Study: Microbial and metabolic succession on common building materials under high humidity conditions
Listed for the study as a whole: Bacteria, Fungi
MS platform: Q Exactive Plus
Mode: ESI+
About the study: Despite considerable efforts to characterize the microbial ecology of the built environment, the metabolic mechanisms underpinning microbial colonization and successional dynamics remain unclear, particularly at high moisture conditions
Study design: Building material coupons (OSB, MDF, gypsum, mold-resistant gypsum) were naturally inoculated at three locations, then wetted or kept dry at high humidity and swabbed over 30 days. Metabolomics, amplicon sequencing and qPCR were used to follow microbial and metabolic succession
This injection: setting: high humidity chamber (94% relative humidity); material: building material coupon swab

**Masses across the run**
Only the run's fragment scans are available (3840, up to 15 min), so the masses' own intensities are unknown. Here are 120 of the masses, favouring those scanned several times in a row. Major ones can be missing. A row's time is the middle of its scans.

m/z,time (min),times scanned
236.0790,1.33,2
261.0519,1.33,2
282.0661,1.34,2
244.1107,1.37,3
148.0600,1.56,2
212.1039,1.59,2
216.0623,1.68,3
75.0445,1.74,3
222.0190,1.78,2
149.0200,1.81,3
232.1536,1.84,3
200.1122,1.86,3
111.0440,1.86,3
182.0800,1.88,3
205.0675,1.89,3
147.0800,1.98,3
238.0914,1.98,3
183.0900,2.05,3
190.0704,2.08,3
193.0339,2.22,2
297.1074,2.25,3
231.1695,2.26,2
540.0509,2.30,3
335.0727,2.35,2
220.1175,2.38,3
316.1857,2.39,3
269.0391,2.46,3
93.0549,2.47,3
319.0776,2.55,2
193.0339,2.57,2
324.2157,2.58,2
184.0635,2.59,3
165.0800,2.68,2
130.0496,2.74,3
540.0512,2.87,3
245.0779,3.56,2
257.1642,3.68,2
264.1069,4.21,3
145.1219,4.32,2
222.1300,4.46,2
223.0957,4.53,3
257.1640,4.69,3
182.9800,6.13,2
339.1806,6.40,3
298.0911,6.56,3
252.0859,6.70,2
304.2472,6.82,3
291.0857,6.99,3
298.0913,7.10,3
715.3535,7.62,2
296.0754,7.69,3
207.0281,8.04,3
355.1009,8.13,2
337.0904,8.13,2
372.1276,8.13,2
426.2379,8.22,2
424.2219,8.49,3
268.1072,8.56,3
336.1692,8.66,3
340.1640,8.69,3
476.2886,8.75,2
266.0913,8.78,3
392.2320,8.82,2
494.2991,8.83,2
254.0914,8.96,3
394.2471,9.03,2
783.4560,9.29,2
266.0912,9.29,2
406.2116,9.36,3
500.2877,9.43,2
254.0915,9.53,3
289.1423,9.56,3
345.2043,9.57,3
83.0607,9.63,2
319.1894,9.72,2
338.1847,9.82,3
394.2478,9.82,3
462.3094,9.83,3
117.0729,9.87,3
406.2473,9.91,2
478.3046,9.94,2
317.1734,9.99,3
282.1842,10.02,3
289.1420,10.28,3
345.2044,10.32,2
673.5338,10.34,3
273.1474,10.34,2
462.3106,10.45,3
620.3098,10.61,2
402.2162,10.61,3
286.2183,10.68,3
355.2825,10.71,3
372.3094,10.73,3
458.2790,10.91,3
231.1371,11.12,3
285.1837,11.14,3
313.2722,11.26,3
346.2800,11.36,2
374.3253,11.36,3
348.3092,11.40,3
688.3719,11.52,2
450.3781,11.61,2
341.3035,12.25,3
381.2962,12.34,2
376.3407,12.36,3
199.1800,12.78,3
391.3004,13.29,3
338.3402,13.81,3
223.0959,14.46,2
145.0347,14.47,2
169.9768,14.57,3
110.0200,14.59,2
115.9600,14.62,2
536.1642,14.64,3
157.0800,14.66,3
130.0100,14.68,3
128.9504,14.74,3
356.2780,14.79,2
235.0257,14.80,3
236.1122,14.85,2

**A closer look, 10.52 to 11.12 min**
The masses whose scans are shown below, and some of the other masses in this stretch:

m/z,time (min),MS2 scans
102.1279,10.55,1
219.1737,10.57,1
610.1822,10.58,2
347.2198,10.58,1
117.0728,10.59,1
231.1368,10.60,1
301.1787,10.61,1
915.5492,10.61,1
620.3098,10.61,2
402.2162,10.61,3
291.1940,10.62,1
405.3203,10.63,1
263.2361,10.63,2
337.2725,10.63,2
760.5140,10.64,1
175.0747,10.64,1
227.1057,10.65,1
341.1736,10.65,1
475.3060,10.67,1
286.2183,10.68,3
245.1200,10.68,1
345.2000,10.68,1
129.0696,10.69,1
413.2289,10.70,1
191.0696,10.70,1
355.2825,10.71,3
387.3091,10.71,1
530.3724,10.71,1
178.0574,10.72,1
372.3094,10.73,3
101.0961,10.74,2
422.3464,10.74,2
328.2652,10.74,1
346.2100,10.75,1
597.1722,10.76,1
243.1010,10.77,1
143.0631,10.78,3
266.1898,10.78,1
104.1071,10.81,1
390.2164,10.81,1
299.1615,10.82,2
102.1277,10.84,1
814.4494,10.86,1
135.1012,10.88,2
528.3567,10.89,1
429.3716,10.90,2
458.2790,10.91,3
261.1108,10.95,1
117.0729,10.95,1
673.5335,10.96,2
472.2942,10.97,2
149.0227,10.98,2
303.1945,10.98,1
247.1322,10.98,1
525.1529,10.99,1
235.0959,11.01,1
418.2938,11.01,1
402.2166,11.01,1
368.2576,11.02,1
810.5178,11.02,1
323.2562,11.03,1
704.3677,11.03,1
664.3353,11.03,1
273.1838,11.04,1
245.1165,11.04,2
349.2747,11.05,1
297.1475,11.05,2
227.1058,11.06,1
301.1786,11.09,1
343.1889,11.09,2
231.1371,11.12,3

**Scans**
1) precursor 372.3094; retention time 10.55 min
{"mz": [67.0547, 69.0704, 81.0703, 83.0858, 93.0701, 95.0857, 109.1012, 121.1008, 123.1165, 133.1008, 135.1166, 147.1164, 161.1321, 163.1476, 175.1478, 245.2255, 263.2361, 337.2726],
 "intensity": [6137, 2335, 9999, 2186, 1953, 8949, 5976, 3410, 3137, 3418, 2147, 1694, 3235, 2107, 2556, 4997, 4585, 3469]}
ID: Peaks explained: 109.1012 C8H13+, 95.0857 C7H11+, 81.0703 C6H9+. [M+NH4]+ of MG 18:2, C21H38O4; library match, given at the level the spectrum supports.

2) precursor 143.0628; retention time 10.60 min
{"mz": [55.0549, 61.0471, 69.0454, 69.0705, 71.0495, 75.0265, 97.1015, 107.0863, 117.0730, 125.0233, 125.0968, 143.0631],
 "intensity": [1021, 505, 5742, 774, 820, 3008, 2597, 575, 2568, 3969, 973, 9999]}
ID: Tentative composition C6H11N2S+. This scan alone may not settle the call.

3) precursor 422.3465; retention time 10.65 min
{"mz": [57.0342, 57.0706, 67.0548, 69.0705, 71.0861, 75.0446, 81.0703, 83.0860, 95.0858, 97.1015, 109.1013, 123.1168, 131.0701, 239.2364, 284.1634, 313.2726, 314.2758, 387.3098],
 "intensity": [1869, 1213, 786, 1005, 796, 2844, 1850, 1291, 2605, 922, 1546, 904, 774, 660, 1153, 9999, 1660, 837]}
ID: Fragment formulas: 313.2726 C19H37O3+, 109.1013 C8H13+, 95.0858 C7H11+, 81.0703 C6H9+, 75.0446 C3H7O2+, 57.0342 C3H5O+. Ion C22H48NO6+, likely [M+NH4]+ of C22H44O6; structure open. Confidence 0.99.
Possible structures for C22H44O6 [M+NH4]+ (probability):
- [3-(2,3-dihydroxypropoxy)-2-hydroxypropyl] hexadecanoate, CCCCCCCCCCCCCCCC(=O)OCC(O)COCC(O)CO: 0.42
- CC(C)CCCCCCCCCCCCC(=O)OCC(O)COCC(O)CO: 0.05
- CCCCCCCCCCCCCCCC(=O)OC(CO)COCC(O)CO (in silico): 0.05
- [2-(2,3-dihydroxypropoxy)-3-hydroxypropyl] hexadecanoate, CCCCCCCCCCCCCCCC(=O)OCC(CO)OCC(O)CO: 0.04
- other: 0.44

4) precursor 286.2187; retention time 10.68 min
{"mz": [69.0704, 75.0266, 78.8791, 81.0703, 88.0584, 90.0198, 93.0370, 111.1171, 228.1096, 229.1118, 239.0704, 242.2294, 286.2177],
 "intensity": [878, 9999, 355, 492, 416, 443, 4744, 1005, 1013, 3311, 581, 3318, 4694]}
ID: Precursor loses CO2 to 242.2294. By mass alone: 111.1171 C8H15+, 69.0704 C5H9+. No confident formula. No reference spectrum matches.

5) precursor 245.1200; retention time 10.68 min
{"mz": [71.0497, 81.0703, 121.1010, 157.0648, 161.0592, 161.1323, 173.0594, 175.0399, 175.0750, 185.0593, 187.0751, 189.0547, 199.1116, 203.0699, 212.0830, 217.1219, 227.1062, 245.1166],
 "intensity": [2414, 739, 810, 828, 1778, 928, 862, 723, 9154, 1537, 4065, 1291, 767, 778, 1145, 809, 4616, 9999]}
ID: By mass alone: 121.1010 C9H13+, 81.0703 C6H9+, 71.0497 C4H7O+. No confident formula. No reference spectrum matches.

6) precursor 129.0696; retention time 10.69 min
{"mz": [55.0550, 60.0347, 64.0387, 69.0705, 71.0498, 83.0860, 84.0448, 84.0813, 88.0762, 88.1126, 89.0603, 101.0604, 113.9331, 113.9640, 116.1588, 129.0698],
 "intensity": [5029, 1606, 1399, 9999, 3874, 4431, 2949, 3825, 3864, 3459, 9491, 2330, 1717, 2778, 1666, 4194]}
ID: By mass alone: 55.0550 C4H7+. No confident formula. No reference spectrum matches.

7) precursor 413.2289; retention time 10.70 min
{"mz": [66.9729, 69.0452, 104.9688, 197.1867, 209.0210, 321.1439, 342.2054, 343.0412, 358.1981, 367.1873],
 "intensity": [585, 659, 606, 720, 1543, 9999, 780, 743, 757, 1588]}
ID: Precursor loses C2H6O to 367.1873. By mass alone: 69.0452 C3H5N2+. No confident formula. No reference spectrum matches.

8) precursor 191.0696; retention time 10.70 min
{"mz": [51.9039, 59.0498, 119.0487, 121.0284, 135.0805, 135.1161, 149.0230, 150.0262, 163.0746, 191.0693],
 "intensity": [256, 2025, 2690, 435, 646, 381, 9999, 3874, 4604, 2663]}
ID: Precursor loses CO to 163.0746, C3H6 to 149.0230. Tentative composition C11H11O3+. Confidence 0.64.

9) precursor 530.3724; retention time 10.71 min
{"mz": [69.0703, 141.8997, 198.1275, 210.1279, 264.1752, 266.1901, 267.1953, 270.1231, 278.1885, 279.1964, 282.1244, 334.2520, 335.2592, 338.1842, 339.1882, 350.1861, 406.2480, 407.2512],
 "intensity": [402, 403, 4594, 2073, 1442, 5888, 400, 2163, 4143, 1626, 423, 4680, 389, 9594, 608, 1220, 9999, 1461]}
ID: Peaks explained: 406.2480 C25H32N3O2+, 266.1901 C19H24N+. Ion C34H48N3O2+, likely [M+H]+ of C34H47N3O2; structure open. Confidence 0.98. Class: Prenol lipids.

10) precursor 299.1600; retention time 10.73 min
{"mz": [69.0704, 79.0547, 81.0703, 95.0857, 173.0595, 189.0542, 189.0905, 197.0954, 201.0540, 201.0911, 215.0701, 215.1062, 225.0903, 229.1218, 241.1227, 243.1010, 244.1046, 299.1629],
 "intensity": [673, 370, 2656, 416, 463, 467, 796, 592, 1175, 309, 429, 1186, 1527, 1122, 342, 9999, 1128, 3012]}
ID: By mass alone: 81.0703 C6H9+, 69.0704 C5H9+. No confident formula. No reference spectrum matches.

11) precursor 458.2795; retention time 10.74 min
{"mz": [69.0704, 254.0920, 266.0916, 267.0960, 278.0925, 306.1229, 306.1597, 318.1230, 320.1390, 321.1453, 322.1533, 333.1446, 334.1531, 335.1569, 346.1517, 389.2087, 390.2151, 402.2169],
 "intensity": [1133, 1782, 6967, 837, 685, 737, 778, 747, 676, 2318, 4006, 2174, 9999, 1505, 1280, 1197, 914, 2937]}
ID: Precursor loses C4H8 to 402.2169. Tentative composition C29H36N3O2+. Another ion of the same compound would help confirm this.

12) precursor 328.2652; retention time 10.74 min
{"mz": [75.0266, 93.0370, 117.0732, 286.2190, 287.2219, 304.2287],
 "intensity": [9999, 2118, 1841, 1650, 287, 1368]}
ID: Precursor loses C3H6 to 286.2190. Ranked ion formulas (unconfirmed): C19H38NOS+ 0.36. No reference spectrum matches.

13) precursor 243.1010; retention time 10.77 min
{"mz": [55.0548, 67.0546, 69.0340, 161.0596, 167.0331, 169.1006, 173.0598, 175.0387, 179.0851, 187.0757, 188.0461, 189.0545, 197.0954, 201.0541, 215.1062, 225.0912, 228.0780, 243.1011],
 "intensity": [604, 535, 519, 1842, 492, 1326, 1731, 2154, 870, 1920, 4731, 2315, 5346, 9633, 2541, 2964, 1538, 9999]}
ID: Assigned product ions: 225.0912 C15H13O2+, 201.0541 C12H9O3+, 197.0954 C14H13O+. The ion is C15H15O3+. Confidence 1.00.

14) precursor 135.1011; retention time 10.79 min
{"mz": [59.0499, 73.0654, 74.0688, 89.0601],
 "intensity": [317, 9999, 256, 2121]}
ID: Precursor loses C2H6O to 89.0601. Fragments: 89.0601 C4H9O2+, 73.0654 C4H9O+. Likely 2-(2-Ethoxyethoxy)ethanol, CCOCCOCCO (C6H14O3, [M+H]+). Confidence 0.80.
Possible structures for C6H14O3 [M+H]+ (probability):
- 2-(2-Ethoxyethoxy)ethanol, CCOCCOCCO: 0.80
- other: 0.20

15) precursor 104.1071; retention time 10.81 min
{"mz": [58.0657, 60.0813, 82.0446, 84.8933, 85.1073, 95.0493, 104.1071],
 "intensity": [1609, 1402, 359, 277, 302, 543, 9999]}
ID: Precursor loses C2H6O to 58.0657. Assigned ions: 60.0813 C3H10N+, 58.0657 C3H8N+. Tentatively Choline, C[N+](C)(C)CCO or a related isomer (C5H14NO, [M]+). Confidence 0.59. Class: Organonitrogen compounds.
Possible structures for C5H14NO [M]+ (probability):
- Choline, C[N+](C)(C)CCO: 0.49
- other: 0.51

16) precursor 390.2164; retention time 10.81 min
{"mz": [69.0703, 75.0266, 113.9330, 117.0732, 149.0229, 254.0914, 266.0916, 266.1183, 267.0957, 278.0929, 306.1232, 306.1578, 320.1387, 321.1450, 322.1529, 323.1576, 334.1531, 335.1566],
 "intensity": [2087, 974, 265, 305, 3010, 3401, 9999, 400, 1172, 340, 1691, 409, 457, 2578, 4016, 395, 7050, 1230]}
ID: Ion C24H28N3O2+, likely [M+H]+ of C24H27N3O2; structure open. This scan alone may not settle the call. Confidence 0.92.

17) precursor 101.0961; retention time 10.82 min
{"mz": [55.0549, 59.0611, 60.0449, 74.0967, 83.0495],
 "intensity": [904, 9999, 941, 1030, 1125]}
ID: Tentative composition C6H13O+. This scan alone may not settle the call. Much of the strong signal is not assigned to this ion.

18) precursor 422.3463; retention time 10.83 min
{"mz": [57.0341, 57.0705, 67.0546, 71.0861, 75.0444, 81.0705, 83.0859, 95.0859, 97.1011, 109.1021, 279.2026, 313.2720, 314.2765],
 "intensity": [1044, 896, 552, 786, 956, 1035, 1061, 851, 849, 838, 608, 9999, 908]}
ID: Assigned product ions: 83.0859 C6H11+, 81.0705 C6H9+, 57.0341 C3H5O+. The ion is C22H48NO6+.

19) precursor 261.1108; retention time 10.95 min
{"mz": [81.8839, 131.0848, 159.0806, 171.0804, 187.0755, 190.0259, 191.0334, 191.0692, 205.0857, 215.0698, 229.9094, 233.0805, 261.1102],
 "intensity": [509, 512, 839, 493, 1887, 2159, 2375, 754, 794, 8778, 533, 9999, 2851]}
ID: Assigned product ions: 233.0805 C13H13O4+, 215.0698 C13H11O3+. The ion is C15H17O4+. Confidence 0.98.

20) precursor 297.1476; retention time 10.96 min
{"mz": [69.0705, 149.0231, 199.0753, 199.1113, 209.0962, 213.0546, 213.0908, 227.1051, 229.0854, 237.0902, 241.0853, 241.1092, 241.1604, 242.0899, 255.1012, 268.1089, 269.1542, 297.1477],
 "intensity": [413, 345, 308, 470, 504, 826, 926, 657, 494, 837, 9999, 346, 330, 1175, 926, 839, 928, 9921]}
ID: Assigned product ions: 269.1542 C18H21O2+, 241.0853 C15H13O3+, 213.0908 C14H13O2+. The ion is C19H21O3+. Confidence 1.00.

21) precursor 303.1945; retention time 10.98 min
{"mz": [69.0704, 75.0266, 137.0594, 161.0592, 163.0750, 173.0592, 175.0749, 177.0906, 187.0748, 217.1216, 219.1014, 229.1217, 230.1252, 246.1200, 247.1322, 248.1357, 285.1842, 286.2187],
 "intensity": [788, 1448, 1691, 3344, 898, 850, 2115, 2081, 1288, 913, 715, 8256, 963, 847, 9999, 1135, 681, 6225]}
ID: Assigned ions: 247.1322 C15H19O3+, 229.1217 C15H17O2+, 161.0592 C10H9O2+. The ion is C19H27O3+. Confidence 1.00.

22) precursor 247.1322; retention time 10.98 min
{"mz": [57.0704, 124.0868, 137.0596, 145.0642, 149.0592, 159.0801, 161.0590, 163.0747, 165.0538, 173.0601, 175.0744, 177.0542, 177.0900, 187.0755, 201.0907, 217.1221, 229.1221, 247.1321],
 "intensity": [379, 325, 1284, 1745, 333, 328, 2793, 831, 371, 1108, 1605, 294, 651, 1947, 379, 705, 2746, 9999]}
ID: Fragment formulas: 229.1221 C15H17O2+, 187.0755 C12H11O2+, 161.0590 C10H9O2+, 145.0642 C10H9O+. The ion is C15H19O3+. Confidence 1.00.

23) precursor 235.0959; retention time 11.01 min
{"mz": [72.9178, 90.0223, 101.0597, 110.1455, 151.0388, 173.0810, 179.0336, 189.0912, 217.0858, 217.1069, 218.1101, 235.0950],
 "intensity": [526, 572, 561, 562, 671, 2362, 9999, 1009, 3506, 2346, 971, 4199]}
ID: The ion is C13H15O4+. Confidence 0.99.
Possible structures for C13H14O4 [M+H]+ (probability):
- methyl taboganate, COC(=O)c1ccc(O)c(C(=O)C=C(C)C)c1: 0.13
- 5-(3-methylbut-2-enyl)-1-benzofuran-3,4,6-triol, CC(C)=CCc1c(O)cc2occ(O)c2c1O: 0.08
- methyl 2,2-dimethyl-4-oxo-3H-chromene-7-carboxylate, COC(=O)c1ccc2c(c1)OC(C)(C)CC2=O: 0.06
- other: 0.73

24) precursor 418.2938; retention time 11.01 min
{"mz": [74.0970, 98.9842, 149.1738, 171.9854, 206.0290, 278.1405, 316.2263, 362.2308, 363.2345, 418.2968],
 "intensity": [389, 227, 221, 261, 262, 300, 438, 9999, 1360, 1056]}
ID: Fragment formulas: 362.2308 C21H32NO4+, 316.2263 C20H30NO2+. Tentative composition C25H40NO4+. Confidence 0.72.
Possible structures for C25H39NO4 [M+H]+ (probability):
- 3-butoxy-4,7-dihexoxy-1H-quinolin-2-one, CCCCCCOc1ccc2c(OCCCCCC)c(OCCCC)c(=O)[nH]c2c1: 0.13
- 4-butoxy-3,7-dihexoxy-1H-quinolin-2-one, CCCCCCOc1ccc2c(OCCCC)c(OCCCCCC)c(=O)[nH]c2c1: 0.03
- other: 0.84

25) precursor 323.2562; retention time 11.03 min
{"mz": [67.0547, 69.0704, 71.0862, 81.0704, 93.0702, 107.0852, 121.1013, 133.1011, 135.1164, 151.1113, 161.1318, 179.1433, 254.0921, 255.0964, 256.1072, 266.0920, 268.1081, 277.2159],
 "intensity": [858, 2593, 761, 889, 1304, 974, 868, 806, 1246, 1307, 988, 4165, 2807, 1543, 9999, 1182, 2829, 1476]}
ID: Precursor loses C2H6O to 277.2159. Fragment formulas: 277.2159 C18H29O2+, 179.1433 C12H19O+, 151.1113 C10H15O+, 135.1164 C10H15+, 93.0702 C7H9+, 69.0704 C5H9+. Tentative composition C20H35O3+. Much of the strong signal is not assigned to this ion.

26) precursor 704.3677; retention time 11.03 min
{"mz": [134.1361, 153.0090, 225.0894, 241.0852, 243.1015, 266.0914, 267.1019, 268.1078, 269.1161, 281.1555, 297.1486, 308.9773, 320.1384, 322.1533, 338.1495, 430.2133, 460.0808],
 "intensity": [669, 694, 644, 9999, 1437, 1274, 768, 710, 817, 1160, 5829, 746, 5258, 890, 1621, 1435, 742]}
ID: Tentative composition C43H50N3O6+. Confidence 0.79.

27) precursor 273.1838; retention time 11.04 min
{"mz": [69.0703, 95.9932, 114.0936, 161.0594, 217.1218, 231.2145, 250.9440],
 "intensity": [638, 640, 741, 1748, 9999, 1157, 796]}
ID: Precursor loses C4H8 to 217.1218. Fragment formulas: 217.1218 C14H17O2+, 161.0594 C10H9O2+. Ion C18H25O2+, likely [M+H]+ of C18H24O2; structure open. Confidence 0.81.
Possible structures for C18H24O2 [M+H]+ (probability):
- 3,5-diprenyl-4-hydroxyacetophenone, CC(=O)c1cc(CC=C(C)C)c(O)c(CC=C(C)C)c1: 0.12
- other: 0.88

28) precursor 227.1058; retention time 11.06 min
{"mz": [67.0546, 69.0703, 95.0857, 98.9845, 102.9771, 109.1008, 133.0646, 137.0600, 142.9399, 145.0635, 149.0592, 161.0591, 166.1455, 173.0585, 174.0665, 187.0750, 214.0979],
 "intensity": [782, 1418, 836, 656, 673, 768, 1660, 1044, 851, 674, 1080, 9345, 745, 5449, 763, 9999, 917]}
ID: Precursor loses C6H6 to 149.0592. Fragment formulas: 187.0750 C12H11O2+, 161.0591 C10H9O2+, 133.0646 C9H9O+, 69.0703 C5H9+. Tentative composition C15H15O2+. Confidence 0.84.

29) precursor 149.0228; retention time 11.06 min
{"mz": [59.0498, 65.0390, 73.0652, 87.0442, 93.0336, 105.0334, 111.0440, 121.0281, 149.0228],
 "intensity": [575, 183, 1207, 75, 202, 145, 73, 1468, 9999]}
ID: Fragments: 121.0281 C7H5O2+, 93.0336 C6H5O+. The ion is C8H5O3+. Confidence 1.00.

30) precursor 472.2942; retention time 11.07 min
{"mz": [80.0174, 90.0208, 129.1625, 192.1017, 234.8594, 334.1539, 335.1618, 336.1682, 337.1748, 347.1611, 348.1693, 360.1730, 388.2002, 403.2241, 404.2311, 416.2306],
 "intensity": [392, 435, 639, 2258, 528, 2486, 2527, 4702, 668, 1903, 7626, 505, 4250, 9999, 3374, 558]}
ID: Peaks explained: 388.2002 C24H26N3O2+, 348.1693 C21H22N3O2+. Ion C30H38N3O2+, likely [M+H]+ of C30H37N3O2; structure open. Confidence 0.90.

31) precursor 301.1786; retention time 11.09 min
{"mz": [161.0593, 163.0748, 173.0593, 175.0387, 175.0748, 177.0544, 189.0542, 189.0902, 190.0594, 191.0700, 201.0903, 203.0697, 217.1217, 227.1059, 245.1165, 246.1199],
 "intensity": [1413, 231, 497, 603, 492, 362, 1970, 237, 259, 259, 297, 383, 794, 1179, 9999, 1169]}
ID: Peaks explained: 245.1165 C15H17O3+, 189.0542 C11H9O3+. Level 2: C19H24O3 | [M+H]+ | CCCC=CC=Cc1c(O)cc(C=CC(C)C)c(O)c1C=O

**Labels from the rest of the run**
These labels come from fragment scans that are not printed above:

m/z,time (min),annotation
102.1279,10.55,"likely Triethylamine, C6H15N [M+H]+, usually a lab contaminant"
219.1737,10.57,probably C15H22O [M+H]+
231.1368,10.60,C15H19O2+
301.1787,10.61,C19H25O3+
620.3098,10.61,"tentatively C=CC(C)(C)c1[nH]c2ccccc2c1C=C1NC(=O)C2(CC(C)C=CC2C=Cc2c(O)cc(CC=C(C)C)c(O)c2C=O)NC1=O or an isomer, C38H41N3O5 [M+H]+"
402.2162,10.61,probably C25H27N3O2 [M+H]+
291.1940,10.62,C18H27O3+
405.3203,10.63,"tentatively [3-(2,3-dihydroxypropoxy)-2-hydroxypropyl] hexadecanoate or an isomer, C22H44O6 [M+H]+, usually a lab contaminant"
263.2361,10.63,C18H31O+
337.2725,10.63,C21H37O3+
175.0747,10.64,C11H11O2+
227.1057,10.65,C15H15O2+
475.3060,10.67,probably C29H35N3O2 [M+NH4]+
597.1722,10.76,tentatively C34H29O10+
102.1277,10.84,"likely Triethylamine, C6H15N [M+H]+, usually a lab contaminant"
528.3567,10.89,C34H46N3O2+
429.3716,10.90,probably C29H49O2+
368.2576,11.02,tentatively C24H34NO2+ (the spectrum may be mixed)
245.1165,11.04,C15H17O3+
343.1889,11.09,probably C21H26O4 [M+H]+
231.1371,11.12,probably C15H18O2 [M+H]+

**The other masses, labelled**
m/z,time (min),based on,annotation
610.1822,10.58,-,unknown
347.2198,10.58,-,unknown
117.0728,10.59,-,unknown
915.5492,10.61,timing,probably [2M+H]+ of the molecule that gives 475.3060 (C29H35N3O2)
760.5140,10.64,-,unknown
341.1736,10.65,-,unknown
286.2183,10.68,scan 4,unknown
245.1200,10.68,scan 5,unknown
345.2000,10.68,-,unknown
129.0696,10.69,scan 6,unknown
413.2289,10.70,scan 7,unknown
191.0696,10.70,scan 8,tentatively C11H11O3+
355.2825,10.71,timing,probably [M+H]+ of the molecule that gives 372.3094 (putatively MG 18:2)
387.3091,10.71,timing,"probably [M+H-H2O]+ of the molecule that gives 405.3203 (C22H44O6), usually a lab contaminant"
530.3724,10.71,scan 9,probably C34H47N3O2 [M+H]+
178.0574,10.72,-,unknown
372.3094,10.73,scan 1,"putatively MG 18:2, C21H38O4 [M+NH4]+"
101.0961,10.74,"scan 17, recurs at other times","tentatively C6H13O+ (the spectrum may be mixed) (perhaps background, or a peak's tail)"
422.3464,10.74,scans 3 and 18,probably C22H44O6 [M+NH4]+
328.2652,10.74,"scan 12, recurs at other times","unknown (perhaps background, or a peak's tail)"
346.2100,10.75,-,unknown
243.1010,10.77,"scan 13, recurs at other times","C15H15O3+ (perhaps background, or a peak's tail)"
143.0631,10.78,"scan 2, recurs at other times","tentatively C6H11N2S+ (perhaps background, or a peak's tail)"
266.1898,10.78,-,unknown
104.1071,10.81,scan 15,"tentatively Choline or an isomer, C5H14NO [M]+"
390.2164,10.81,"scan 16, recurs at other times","probably C24H27N3O2 [M+H]+ (perhaps background, or a peak's tail)"
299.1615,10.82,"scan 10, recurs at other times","unknown (perhaps background, or a peak's tail)"
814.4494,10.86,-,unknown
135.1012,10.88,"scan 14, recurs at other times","likely 2-(2-Ethoxyethoxy)ethanol, C6H14O3 [M+H]+, usually a lab contaminant (perhaps background, or a peak's tail)"
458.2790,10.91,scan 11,tentatively C29H36N3O2+
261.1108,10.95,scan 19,C15H17O4+
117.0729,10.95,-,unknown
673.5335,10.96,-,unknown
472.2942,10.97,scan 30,probably C30H37N3O2 [M+H]+
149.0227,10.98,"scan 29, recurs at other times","C8H5O3+ (perhaps background, or a peak's tail)"
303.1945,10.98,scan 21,C19H27O3+
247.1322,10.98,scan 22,C15H19O3+
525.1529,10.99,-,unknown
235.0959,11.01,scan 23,C13H15O4+
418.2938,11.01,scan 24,tentatively C25H40NO4+
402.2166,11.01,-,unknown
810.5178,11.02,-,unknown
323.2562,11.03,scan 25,tentatively C20H35O3+ (the spectrum may be mixed)
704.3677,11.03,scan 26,tentatively C43H50N3O6+
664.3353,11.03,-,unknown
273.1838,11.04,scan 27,probably C18H24O2 [M+H]+
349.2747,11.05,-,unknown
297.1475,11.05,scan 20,C19H21O3+
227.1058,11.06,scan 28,tentatively C15H15O2+
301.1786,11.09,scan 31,"putatively CCCC=CC=Cc1c(O)cc(C=CC(C)C)c(O)c1C=O, C19H24O3 [M+H]+"

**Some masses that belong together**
- At 10.63 min, 2 masses probably come from one molecule, tentatively [3-(2,3-dihydroxypropoxy)-2-hydroxypropyl] hexadecanoate or an isomer (C22H44O6), usually a lab contaminant: 405.3203 [M+H]+ and 387.3091 [M+H-H2O]+.
- At 10.67 min, 2 masses probably come from one molecule, C29H35N3O2: 475.3060 [M+NH4]+ and 915.5492 [2M+H]+.
- At 10.73 min, 2 masses probably come from one molecule, putatively MG 18:2 (C21H38O4): 372.3094 [M+NH4]+ and 355.2825 [M+H]+.